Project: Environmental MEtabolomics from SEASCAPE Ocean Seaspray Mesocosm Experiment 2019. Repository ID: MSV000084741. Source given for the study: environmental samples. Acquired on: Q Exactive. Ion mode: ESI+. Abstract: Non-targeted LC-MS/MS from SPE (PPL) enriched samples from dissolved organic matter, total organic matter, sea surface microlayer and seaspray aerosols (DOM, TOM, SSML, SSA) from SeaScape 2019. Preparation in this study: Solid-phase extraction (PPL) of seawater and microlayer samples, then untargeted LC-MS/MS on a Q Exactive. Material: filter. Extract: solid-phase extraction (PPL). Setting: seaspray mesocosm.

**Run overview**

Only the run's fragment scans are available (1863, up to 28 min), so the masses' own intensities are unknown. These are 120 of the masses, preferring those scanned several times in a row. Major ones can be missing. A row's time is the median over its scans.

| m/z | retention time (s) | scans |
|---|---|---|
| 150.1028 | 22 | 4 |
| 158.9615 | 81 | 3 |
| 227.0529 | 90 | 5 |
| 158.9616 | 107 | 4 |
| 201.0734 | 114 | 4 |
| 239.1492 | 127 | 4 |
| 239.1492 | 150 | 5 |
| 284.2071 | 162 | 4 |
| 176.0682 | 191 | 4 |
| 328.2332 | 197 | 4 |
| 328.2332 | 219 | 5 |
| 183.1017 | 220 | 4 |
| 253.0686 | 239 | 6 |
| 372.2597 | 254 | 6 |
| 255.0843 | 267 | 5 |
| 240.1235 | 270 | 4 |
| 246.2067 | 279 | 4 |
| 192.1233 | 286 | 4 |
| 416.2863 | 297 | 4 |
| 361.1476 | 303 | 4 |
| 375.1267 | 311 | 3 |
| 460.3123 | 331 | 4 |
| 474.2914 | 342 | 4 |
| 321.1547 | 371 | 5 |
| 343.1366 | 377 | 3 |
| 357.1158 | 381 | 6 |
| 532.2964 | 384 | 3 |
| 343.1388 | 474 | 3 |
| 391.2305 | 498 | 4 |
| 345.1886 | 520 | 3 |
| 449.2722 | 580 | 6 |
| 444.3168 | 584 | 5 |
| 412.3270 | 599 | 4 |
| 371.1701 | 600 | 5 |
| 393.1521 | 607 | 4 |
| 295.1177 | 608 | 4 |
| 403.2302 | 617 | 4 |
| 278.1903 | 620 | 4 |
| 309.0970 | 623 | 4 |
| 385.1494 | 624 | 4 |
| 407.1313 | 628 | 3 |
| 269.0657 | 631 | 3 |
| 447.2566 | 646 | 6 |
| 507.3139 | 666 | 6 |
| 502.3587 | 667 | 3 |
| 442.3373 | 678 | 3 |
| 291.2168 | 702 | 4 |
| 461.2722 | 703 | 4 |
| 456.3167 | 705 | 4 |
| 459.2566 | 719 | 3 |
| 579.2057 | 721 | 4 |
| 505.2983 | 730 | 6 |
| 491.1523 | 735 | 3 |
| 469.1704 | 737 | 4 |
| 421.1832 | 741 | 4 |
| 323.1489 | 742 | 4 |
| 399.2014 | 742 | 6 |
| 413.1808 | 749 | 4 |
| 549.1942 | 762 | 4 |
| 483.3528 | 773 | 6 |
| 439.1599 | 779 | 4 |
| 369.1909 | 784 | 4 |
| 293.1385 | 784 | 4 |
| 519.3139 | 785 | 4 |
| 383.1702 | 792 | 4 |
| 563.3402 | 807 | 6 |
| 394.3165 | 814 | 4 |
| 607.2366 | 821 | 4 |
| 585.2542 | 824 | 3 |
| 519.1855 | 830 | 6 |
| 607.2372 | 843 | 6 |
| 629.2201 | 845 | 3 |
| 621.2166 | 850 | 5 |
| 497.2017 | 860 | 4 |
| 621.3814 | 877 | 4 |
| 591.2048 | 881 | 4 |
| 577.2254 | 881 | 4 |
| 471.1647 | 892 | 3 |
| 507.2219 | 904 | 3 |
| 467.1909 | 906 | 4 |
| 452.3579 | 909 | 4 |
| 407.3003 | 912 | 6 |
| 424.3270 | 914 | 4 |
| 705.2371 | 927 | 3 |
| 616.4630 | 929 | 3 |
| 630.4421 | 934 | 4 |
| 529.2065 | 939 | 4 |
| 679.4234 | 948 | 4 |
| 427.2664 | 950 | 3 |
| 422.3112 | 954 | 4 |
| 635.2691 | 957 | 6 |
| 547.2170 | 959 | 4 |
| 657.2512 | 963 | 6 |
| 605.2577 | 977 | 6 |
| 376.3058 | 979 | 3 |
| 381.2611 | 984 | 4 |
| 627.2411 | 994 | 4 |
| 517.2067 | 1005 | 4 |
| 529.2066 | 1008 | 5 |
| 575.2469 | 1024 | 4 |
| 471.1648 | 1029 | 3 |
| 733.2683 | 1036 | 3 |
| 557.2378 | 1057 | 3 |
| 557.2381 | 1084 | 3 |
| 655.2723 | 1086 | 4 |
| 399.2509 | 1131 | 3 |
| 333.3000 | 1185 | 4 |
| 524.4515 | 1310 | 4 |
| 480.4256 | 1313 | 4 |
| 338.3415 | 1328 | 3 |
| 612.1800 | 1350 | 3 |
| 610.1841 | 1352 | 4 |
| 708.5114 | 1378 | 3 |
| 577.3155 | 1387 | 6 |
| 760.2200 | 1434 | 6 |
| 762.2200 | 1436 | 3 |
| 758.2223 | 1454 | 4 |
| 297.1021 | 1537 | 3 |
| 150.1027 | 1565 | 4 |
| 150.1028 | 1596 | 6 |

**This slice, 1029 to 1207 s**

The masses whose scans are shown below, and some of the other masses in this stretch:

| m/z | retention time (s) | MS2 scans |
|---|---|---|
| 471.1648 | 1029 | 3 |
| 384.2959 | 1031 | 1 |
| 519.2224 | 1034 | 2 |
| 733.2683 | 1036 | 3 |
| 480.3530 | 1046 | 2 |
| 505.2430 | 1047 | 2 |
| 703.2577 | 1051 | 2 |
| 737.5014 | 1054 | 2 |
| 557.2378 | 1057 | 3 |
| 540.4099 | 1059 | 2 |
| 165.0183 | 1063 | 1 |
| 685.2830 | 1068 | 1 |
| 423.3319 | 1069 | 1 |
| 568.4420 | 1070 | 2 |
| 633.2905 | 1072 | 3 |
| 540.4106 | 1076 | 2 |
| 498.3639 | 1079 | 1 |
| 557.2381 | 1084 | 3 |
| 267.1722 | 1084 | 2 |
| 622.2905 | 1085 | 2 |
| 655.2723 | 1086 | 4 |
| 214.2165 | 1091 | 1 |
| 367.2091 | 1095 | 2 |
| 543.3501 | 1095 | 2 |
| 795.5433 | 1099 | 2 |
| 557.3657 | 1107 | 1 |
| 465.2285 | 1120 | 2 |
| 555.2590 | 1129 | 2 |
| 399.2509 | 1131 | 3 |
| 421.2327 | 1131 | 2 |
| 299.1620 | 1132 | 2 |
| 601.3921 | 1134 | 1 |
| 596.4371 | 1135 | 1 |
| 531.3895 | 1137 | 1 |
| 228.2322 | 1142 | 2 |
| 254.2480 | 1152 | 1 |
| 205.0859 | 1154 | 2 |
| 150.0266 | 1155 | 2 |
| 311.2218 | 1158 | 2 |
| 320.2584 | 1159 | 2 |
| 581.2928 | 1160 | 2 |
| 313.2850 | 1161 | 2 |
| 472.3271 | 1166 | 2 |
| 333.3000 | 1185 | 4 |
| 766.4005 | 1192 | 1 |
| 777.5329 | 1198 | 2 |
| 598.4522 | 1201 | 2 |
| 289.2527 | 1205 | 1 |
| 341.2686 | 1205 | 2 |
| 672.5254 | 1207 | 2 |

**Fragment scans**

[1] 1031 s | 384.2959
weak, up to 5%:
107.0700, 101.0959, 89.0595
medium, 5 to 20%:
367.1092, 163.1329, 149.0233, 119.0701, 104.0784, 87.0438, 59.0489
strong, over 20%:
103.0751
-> C18H42NO7+; most likely C18H38O7 as [M+NH4]+. No structure assigned. Likely class: Organooxygen compounds.
Peak assignments:
- m/z 163.1329 C8H19O3+
- m/z 119.0701 C5H11O3+
- m/z 103.0751 C5H11O2+
- m/z 101.0959 C6H13O+
- m/z 87.0438 C4H7O2+
- m/z 59.0489 C3H7O+
Structure candidates for C18H38O7 [M+NH4]+, most likely first:
- CCCCOCCOCCOCOCOCCOCCOCCCC (in silico) (21%)
- something else (79%)

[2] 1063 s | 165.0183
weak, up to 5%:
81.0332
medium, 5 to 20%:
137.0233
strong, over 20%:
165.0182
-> Composition C8H5O4+; not identified further.
Peak assignments:
- m/z 165.0182 C8H5O4+ (precursor)
- m/z 137.0233 C7H5O3+ (loss of CO)
- m/z 81.0332 C5H5O+ (loss of C3O3)
Structure candidates, most likely first:
- O=C1Oc2cccc(O)c2C1=O as [M+H]+ (in silico) (6%)
- 6-hydroxy-1-benzofuran-2,3-dione, O=C1Oc2cc(O)ccc2C1=O as [M+H]+ (6%)
- 2,5-dihydroxybicyclo[4.2.0]octa-1,3,5-triene-7,8-dione, O=c1c(=O)c2c(O)ccc(O)c12 as [M+H]+ (6%)
- 2-formyl-4,6-dihydroxybenzoic acid, O=Cc1cc(O)cc(O)c1C(=O)O as [M+H-H2O]+ (5%)
- something else (77%)

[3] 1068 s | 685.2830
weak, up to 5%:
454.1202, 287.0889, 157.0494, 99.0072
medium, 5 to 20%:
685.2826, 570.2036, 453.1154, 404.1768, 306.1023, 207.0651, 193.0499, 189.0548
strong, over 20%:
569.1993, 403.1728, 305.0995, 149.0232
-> C34H46NaO13+; most likely C34H46O13 as [M+Na]+. No structure assigned.
Peak assignments:
- m/z 685.2826 C34H46NaO13+ (precursor)
- m/z 569.1993 C28H34NaO11+
- m/z 453.1154 C22H22NaO9+
- m/z 403.1728 C20H28NaO7+
- m/z 305.0995 C14H18NaO6+
- m/z 207.0651 C11H11O4+
- m/z 193.0499 C10H9O4+
- m/z 189.0548 C11H9O3+
- m/z 149.0232 C8H5O3+
- m/z 99.0072 C4H3O3+

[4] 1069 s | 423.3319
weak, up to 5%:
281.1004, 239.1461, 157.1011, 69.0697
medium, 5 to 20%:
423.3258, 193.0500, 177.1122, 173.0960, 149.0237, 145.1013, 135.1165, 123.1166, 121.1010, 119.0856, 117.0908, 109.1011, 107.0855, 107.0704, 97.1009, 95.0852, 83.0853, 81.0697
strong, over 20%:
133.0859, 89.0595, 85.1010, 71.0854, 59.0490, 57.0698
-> [M+H]+ of C22H46O7; a weak lead is CCCCCCCCCCOCCOCCOCCOCCOCCOCCO or something close to it. Likely class: Organooxygen compounds.
Peak assignments:
- m/z 177.1122 C8H17O4+
- m/z 173.0960 C12H13O+
- m/z 157.1011 C12H13+
- m/z 145.1013 C11H13+
- m/z 135.1165 C10H15+
- m/z 133.0859 C6H13O3+
- m/z 123.1166 C9H15+
- m/z 121.1010 C9H13+
- m/z 119.0856 C9H11+
- m/z 117.0908 C6H13O2+
- m/z 109.1011 C8H13+
- m/z 107.0855 C8H11+
- m/z 107.0704 C4H11O3+
- m/z 97.1009 C7H13+
- m/z 95.0852 C7H11+
- m/z 89.0595 C4H9O2+
- m/z 85.1010 C6H13+
- m/z 83.0853 C6H11+
- m/z 81.0697 C6H9+
- m/z 71.0854 C5H11+
- m/z 69.0697 C5H9+
- m/z 59.0490 C3H7O+
- m/z 57.0698 C4H9+

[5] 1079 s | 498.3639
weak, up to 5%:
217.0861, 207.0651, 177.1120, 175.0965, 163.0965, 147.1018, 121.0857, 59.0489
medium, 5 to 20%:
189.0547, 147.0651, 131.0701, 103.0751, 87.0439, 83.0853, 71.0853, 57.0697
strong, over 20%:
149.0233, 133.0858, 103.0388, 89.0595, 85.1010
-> [M+NH4]+ of C24H48O9; a weak lead is CCCCCCCCCCOCCOCCOCCOCCOCCOCCOCC(=O)O or something close to it.
Peak assignments:
- m/z 217.0861 C13H13O3+
- m/z 207.0651 C11H11O4+
- m/z 189.0547 C11H9O3+
- m/z 177.1120 C8H17O4+
- m/z 149.0233 C8H5O3+
- m/z 147.0651 C6H11O4+
- m/z 133.0858 C6H13O3+
- m/z 131.0701 C6H11O3+
- m/z 103.0751 C5H11O2+
- m/z 103.0388 C4H7O3+
- m/z 89.0595 C4H9O2+
- m/z 87.0439 C4H7O2+
- m/z 85.1010 C6H13+
- m/z 83.0853 C6H11+
- m/z 71.0853 C5H11+
- m/z 59.0489 C3H7O+
- m/z 57.0697 C4H9+
Structure candidates for C24H48O9 [M+NH4]+, most likely first:
- CCCCCCCCCCOCCOCCOCCOCCOCCOCCOCC(=O)O (35%)
- something else (65%)

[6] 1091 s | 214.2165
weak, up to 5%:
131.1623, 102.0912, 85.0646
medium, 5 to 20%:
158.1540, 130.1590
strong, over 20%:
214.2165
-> C13H28NO+; most likely C13H27NO as [M+H]+. No structure assigned.
Peak assignments:
- m/z 214.2165 C13H28NO+ (precursor)
- m/z 158.1540 C9H20NO+ (loss of C4H8)
- m/z 130.1590 C8H20N+ (loss of C5H8O)
- m/z 102.0912 C5H12NO+
- m/z 85.0646 C5H9O+

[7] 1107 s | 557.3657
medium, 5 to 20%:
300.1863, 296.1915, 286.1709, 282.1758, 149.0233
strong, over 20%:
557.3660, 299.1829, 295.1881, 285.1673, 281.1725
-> C28H54NaO9+; most likely C28H54O9 as [M+Na]+. No structure assigned.
Peak assignments:
- m/z 557.3660 C28H54NaO9+ (precursor)
- m/z 299.1829 C14H28NaO5+
- m/z 295.1881 C15H28NaO4+
- m/z 285.1673 C13H26NaO5+
- m/z 281.1725 C14H26NaO4+
- m/z 149.0233 C8H5O3+

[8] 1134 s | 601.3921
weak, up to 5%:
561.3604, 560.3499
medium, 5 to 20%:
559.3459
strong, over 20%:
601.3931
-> C30H58NaO10+; most likely C30H58O10 as [M+Na]+. No structure assigned. Likely class: Organooxygen compounds. Another ion of the same compound would help confirm this.
Peak assignments:
- m/z 601.3931 C30H58NaO10+ (precursor)
- m/z 561.3604 C27H54NaO10+ (loss of C3H4)
- m/z 559.3459 C27H52NaO10+ (loss of C3H6)

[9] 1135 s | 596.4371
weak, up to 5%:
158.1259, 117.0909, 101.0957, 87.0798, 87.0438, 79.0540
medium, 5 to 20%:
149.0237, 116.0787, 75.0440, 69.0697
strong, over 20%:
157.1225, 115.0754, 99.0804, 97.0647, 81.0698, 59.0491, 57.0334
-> Comes out with scan 8, and together they fit one molecule, C30H58O10, as [M+Na]+ there and [M+NH4]+ here. That would make the ion C30H62NO10+.
Peak assignments:
- m/z 157.1225 C9H17O2+
- m/z 149.0237 C8H5O3+
- m/z 117.0909 C6H13O2+
- m/z 115.0754 C6H11O2+
- m/z 99.0804 C6H11O+
- m/z 97.0647 C6H9O+
- m/z 81.0698 C6H9+
- m/z 75.0440 C3H7O2+
- m/z 69.0697 C5H9+
- m/z 59.0491 C3H7O+
- m/z 57.0334 C3H5O+
Structure candidates for C30H58O10 [M+NH4]+, most likely first:
- C=CCOCC(C)OCC(C)OCC(C)OCC(C)OCC(C)OCC(C)OCC(C)OCC(C)OCC1CO1 (in silico) (18%)
- something else (82%)

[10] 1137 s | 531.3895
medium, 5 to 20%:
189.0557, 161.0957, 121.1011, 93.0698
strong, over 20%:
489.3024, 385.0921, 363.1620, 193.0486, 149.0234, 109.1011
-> Small ions: 121.1011 C9H13+, 109.1011 C8H13+, 93.0698 C7H9+.

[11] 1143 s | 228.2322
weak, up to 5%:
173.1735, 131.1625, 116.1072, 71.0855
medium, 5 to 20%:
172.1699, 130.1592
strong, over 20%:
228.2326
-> C14H30NO+; most likely C14H29NO as [M+H]+. No structure assigned. Likely class: Fatty Acyls.
Peak assignments:
- m/z 228.2326 C14H30NO+ (precursor)
- m/z 172.1699 C10H22NO+ (loss of C4H8)
- m/z 130.1592 C8H20N+ (loss of C6H10O)
- m/z 116.1072 C6H14NO+
- m/z 71.0855 C5H11+

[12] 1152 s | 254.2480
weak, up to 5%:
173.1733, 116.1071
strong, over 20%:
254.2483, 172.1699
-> Composition C16H32NO+; not identified further.
Peak assignments:
- m/z 254.2483 C16H32NO+ (precursor)
- m/z 172.1699 C10H22NO+ (loss of C6H10)

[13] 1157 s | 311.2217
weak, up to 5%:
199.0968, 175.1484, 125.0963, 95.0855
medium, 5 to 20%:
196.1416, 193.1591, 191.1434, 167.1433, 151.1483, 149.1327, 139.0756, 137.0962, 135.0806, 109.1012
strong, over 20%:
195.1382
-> C18H31O4+; most likely C18H30O4 as [M+H]+. No structure assigned.
Peak assignments:
- m/z 195.1382 C12H19O2+
- m/z 193.1591 C13H21O+
- m/z 191.1434 C13H19O+
- m/z 167.1433 C11H19O+
- m/z 151.1483 C11H19+
- m/z 149.1327 C11H17+
- m/z 139.0756 C8H11O2+
- m/z 137.0962 C9H13O+
- m/z 135.0806 C9H11O+
- m/z 109.1012 C8H13+

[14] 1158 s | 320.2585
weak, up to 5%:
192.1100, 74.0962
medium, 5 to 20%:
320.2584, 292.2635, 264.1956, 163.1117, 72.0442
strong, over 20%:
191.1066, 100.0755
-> Composition C20H34NO2+; not identified further.
Peak assignments:
- m/z 320.2584 C20H34NO2+ (precursor)
- m/z 292.2635 C19H34NO+ (loss of CO)
- m/z 264.1956 C16H26NO2+ (loss of C4H8)
- m/z 191.1066 C12H15O2+
- m/z 163.1117 C11H15O+
- m/z 100.0755 C5H10NO+
- m/z 74.0962 C4H12N+
- m/z 72.0442 C3H6NO+

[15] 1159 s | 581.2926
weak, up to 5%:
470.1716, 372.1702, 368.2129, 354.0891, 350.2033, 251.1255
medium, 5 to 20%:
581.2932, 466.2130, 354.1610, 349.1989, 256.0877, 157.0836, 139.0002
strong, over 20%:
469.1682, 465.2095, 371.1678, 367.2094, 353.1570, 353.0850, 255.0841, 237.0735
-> C28H46NaO11+; most likely C28H46O11 as [M+Na]+. No structure assigned.
Peak assignments:
- m/z 581.2932 C28H46NaO11+ (precursor)
- m/z 469.1682 C20H30NaO11+
- m/z 465.2095 C22H34NaO9+
- m/z 371.1678 C16H28NaO8+
- m/z 367.2094 C18H32NaO6+
- m/z 353.1570 C16H26NaO7+
- m/z 353.0850 C14H18NaO9+
- m/z 349.1989 C18H30NaO5+
- m/z 255.0841 C10H16NaO6+
- m/z 237.0735 C10H14NaO5+
- m/z 157.0836 C6H14NaO3+
- m/z 139.0002 C4H4NaO4+

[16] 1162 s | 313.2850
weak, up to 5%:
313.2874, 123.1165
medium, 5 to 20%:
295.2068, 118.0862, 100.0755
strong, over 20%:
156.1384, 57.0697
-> C18H37N2O2+; most likely C18H36N2O2 as [M+H]+. No structure assigned. Likely class: Carboxylic acids and derivatives.
Peak assignments:
- m/z 313.2874 C18H37N2O2+ (precursor)
- m/z 156.1384 C9H18NO+
- m/z 118.0862 C5H12NO2+
- m/z 100.0755 C5H10NO+
- m/z 57.0697 C4H9+
Structure candidates for C18H36N2O2 [M+H]+, most likely first:
- N,N,N',N'-tetrabutyloxamide, CCCCN(CCCC)C(=O)C(=O)N(CCCC)CCCC (10%)
- N,N,N',N'-tetrakis(2-methylpropyl)oxamide, CC(C)CN(CC(C)C)C(=O)C(=O)N(CC(C)C)CC(C)C (7%)
- something else (83%)

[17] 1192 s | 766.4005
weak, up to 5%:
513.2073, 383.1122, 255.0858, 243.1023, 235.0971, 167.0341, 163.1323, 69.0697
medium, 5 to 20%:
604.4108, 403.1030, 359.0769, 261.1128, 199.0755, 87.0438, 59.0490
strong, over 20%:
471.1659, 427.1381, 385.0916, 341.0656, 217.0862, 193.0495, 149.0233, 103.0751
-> Small ions: 103.0751 C5H11O2+, 87.0438 C4H7O2+, 59.0490 C3H7O+.

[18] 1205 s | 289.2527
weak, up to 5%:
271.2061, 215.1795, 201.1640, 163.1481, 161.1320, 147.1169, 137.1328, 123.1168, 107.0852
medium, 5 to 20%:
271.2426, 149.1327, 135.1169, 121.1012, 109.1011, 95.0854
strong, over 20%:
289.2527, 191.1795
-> Composition C20H33O+; not identified further.
Peak assignments:
- m/z 289.2527 C20H33O+ (precursor)
- m/z 271.2426 C20H31+ (loss of H2O)
- m/z 201.1640 C15H21+ (loss of C5H12O)
- m/z 191.1795 C14H23+ (loss of C6H10O)
- m/z 149.1327 C11H17+
- m/z 135.1169 C10H15+
- m/z 123.1168 C9H15+
- m/z 121.1012 C9H13+
- m/z 109.1011 C8H13+
- m/z 95.0854 C7H11+

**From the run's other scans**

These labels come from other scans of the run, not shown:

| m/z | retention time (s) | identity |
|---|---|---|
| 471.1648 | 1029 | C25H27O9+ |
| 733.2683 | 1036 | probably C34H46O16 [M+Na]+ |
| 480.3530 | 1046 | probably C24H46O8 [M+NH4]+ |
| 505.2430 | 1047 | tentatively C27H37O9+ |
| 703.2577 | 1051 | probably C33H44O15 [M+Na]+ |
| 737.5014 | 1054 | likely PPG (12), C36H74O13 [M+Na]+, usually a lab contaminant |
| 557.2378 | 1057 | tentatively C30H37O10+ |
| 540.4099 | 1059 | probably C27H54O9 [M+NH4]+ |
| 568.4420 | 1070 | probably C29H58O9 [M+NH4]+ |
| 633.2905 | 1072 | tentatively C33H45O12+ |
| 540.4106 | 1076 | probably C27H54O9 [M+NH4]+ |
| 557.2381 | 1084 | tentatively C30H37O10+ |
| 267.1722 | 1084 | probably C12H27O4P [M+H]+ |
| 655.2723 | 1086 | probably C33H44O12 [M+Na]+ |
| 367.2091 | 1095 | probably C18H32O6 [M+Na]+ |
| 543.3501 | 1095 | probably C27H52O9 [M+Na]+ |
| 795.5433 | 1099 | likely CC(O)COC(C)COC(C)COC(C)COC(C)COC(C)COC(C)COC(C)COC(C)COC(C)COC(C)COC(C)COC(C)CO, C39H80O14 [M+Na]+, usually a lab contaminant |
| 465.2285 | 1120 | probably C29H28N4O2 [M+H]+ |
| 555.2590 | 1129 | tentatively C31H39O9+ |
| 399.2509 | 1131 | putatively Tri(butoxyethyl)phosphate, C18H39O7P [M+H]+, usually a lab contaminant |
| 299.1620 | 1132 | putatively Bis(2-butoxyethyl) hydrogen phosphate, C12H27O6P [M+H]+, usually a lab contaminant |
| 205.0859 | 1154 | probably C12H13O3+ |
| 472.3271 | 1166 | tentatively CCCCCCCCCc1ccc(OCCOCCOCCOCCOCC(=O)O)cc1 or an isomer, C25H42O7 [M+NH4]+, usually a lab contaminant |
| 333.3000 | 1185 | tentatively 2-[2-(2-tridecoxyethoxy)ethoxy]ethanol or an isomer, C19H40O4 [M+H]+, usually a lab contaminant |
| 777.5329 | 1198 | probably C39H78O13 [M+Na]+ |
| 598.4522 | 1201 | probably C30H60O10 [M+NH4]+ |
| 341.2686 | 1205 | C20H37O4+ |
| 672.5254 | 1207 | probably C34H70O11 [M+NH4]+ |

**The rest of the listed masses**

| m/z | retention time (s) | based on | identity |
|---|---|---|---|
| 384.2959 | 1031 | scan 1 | probably C18H38O7 [M+NH4]+ |
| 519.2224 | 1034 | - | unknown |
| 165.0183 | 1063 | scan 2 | C8H5O4+ |
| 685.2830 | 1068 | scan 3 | probably C34H46O13 [M+Na]+ |
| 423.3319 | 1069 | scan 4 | tentatively CCCCCCCCCCOCCOCCOCCOCCOCCOCCO or an isomer, C22H46O7 [M+H]+, usually a lab contaminant |
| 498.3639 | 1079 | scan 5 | tentatively CCCCCCCCCCOCCOCCOCCOCCOCCOCCOCC(=O)O or an isomer, C24H48O9 [M+NH4]+, usually a lab contaminant |
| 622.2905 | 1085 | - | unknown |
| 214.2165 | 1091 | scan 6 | probably C13H27NO [M+H]+ |
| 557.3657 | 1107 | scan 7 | probably C28H54O9 [M+Na]+ |
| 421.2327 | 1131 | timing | probably [M+Na]+ of the molecule that gives 399.2509 (putatively Tri(butoxyethyl)phosphate), usually a lab contaminant |
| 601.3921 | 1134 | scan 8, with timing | probably [M+Na]+ of the molecule that gives 596.4371 (C30H58O10) |
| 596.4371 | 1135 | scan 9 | probably C30H58O10 [M+NH4]+ |
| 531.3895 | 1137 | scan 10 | unknown |
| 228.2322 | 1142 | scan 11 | probably C14H29NO [M+H]+ |
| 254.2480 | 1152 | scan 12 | C16H32NO+ |
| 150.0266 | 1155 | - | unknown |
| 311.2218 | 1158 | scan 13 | probably C18H30O4 [M+H]+ |
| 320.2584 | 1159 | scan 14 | C20H34NO2+ |
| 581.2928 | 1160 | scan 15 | probably C28H46O11 [M+Na]+ |
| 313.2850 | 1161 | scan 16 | probably C18H36N2O2 [M+H]+ |
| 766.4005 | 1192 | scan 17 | unknown |
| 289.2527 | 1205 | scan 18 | C20H33O+ |

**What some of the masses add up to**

- At 1131 s, 2 masses probably come from one molecule, putatively Tri(butoxyethyl)phosphate (C18H39O7P), usually a lab contaminant: 399.2509 [M+H]+ and 421.2327 [M+Na]+.
- At 1135 s, 2 masses probably come from one molecule, C30H58O10: 596.4371 [M+NH4]+ and 601.3921 [M+Na]+.